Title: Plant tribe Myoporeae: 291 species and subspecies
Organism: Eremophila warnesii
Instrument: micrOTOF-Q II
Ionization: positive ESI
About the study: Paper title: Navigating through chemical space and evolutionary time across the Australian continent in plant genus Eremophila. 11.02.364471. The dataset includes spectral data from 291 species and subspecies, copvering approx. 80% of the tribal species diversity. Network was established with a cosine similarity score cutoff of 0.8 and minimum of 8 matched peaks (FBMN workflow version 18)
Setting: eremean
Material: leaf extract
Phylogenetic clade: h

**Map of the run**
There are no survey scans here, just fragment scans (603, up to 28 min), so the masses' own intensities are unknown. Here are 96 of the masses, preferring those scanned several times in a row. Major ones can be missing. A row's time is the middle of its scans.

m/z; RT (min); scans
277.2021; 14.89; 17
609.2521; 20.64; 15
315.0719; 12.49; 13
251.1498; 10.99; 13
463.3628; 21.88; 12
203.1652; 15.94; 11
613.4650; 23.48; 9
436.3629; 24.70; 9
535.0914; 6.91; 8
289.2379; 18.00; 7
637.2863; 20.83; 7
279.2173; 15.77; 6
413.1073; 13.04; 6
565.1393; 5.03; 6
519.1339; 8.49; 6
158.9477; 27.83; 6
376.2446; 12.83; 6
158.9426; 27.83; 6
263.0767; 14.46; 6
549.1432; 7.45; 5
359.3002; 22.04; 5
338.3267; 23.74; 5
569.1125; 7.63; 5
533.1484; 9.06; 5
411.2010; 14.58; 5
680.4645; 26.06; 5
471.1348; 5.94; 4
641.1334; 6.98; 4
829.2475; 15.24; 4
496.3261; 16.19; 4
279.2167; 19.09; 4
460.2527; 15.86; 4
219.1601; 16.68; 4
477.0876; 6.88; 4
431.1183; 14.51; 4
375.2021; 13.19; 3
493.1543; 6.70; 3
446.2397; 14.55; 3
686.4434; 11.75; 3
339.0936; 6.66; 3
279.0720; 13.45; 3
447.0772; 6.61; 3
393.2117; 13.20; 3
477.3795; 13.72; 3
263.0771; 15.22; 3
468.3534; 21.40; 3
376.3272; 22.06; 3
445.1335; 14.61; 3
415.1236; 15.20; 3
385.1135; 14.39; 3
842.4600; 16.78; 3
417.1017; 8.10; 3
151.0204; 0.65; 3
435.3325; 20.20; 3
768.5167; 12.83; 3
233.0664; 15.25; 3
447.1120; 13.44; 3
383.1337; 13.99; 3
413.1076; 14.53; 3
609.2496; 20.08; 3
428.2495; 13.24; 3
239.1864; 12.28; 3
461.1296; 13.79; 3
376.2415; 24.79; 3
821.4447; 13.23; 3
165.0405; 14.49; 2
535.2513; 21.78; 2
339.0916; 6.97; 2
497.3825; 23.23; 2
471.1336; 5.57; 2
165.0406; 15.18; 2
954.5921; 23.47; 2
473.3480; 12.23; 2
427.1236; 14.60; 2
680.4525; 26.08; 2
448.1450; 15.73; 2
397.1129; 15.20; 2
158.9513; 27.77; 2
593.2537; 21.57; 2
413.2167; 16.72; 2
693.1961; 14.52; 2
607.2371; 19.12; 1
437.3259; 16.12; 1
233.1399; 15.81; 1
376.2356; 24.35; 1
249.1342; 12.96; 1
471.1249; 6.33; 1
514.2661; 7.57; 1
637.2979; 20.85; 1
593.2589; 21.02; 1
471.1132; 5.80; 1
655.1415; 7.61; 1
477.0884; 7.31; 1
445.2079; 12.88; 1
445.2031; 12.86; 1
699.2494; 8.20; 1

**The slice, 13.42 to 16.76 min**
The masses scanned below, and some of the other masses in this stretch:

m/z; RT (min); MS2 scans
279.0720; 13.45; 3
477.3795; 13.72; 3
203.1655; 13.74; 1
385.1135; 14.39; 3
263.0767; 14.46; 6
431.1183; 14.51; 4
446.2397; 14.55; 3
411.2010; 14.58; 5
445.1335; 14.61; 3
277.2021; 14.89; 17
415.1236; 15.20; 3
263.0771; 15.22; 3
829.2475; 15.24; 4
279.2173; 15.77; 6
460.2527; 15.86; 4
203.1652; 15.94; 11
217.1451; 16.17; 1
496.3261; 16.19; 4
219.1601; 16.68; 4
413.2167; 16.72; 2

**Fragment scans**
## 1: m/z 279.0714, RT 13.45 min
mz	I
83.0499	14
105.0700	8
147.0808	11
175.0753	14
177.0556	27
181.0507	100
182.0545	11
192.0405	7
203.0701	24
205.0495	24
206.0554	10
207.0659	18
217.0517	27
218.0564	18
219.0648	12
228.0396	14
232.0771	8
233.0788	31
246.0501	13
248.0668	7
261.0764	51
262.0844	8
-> Reads as metal adduct ion.

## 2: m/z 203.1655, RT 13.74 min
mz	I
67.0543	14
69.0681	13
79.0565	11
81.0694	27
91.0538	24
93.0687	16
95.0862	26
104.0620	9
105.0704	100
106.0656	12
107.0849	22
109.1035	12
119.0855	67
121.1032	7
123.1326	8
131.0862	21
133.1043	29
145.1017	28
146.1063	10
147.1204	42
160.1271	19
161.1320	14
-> Best ion formula, uncertain: C11H23O3+. The call may need more than this one scan.
Peak formulas, by exact mass:
- 67.0543: C5H7+
- 69.0681: C5H9+
- 81.0694: C6H9+
- 91.0538: C7H7+
- 93.0687: C7H9+
- 95.0862: C7H11+
- 105.0704: C8H9+
- 107.0849: C8H11+
- 119.0855: C9H11+

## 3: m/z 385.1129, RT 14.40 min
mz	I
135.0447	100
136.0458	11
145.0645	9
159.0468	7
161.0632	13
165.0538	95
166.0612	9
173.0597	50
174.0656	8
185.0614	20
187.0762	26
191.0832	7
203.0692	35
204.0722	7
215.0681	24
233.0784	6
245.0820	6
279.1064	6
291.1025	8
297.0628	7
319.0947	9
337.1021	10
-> Probably not a sample metabolite as such: calcium adduct ion, CaC16H25O8+.

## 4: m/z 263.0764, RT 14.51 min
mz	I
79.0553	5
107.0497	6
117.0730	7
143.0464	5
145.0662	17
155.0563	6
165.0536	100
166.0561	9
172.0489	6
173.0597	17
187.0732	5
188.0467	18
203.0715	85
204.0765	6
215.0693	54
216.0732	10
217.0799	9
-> Probably not a sample metabolite as such: calcium adduct ion, CaC16H15O+.

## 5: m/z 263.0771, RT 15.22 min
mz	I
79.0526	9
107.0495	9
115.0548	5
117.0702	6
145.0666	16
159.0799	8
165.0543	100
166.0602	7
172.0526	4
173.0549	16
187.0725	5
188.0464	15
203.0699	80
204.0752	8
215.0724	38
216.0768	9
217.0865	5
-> Probably not a sample metabolite as such: calcium adduct ion, CaC16H15O+.

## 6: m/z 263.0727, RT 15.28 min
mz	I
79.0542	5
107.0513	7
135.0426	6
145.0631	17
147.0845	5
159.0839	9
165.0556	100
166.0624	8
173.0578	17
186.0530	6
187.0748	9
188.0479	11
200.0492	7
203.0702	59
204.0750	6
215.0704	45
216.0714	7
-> Probably not a sample metabolite as such: calcium adduct ion, CaC16H15O+.

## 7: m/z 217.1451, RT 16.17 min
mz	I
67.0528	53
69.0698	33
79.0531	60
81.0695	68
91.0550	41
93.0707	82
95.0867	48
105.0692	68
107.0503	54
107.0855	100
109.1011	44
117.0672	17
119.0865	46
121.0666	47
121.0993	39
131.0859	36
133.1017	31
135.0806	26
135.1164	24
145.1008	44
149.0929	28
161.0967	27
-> Best ion formula, uncertain: C11H21O4+.
Peak formulas, by exact mass:
- 67.0528: C5H7+
- 69.0698: C5H9+
- 79.0531: C6H7+
- 81.0695: C6H9+
- 91.0550: C7H7+
- 93.0707: C7H9+
- 95.0867: C7H11+
- 105.0692: C8H9+
- 107.0503: C7H7O+
- 107.0855: C8H11+
- 109.1011: C8H13+
- 119.0865: C9H11+
- 121.0993: C9H13+
- 131.0859: C10H11+
- 133.1017: C10H13+
- 135.0806: C9H11O+
- 135.1164: C10H15+
- 145.1008: C11H13+

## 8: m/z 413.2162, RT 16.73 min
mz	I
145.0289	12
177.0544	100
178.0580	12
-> Best ion formula, uncertain: C22H29N4O4+.
Peak formulas, by exact mass:
- 145.0289: C9H5O2+
- 177.0544: C10H9O3+

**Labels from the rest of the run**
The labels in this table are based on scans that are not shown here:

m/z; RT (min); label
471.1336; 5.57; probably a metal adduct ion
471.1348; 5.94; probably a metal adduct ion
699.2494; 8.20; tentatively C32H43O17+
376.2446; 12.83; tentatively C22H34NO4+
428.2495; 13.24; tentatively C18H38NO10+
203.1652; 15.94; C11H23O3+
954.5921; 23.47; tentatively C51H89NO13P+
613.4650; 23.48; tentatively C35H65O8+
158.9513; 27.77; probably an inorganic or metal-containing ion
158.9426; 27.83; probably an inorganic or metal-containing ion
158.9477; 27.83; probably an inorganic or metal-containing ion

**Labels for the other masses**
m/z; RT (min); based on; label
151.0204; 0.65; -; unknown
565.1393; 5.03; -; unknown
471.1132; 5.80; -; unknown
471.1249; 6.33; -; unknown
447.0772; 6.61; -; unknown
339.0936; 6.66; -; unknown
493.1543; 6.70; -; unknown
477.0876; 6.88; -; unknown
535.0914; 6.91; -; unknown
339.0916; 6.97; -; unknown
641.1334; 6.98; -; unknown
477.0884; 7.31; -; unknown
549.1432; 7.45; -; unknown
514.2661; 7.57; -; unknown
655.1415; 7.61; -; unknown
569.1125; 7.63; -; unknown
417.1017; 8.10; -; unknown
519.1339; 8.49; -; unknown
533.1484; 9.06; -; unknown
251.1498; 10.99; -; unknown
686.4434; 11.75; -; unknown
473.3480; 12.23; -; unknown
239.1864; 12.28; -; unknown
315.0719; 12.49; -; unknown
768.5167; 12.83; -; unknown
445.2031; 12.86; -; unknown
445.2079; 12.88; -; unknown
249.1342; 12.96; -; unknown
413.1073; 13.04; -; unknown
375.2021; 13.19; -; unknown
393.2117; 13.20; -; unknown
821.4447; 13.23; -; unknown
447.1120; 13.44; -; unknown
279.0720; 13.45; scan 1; probably a metal adduct ion
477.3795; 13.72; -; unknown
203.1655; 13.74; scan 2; tentatively C11H23O3+
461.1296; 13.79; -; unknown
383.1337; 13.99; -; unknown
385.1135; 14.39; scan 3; probably a calcium adduct ion
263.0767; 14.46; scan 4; probably a calcium adduct ion
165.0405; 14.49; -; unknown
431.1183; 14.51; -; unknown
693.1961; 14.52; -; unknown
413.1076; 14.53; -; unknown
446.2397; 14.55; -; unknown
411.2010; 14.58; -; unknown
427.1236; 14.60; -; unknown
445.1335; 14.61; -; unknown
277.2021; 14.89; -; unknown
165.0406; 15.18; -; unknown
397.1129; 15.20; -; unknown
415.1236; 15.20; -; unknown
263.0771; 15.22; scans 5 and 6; probably a calcium adduct ion
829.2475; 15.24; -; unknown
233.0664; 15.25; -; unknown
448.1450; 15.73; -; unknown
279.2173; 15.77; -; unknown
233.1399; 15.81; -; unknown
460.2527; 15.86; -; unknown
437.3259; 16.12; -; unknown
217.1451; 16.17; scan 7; tentatively C11H21O4+
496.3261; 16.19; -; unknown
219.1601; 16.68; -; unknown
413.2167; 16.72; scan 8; tentatively C22H29N4O4+
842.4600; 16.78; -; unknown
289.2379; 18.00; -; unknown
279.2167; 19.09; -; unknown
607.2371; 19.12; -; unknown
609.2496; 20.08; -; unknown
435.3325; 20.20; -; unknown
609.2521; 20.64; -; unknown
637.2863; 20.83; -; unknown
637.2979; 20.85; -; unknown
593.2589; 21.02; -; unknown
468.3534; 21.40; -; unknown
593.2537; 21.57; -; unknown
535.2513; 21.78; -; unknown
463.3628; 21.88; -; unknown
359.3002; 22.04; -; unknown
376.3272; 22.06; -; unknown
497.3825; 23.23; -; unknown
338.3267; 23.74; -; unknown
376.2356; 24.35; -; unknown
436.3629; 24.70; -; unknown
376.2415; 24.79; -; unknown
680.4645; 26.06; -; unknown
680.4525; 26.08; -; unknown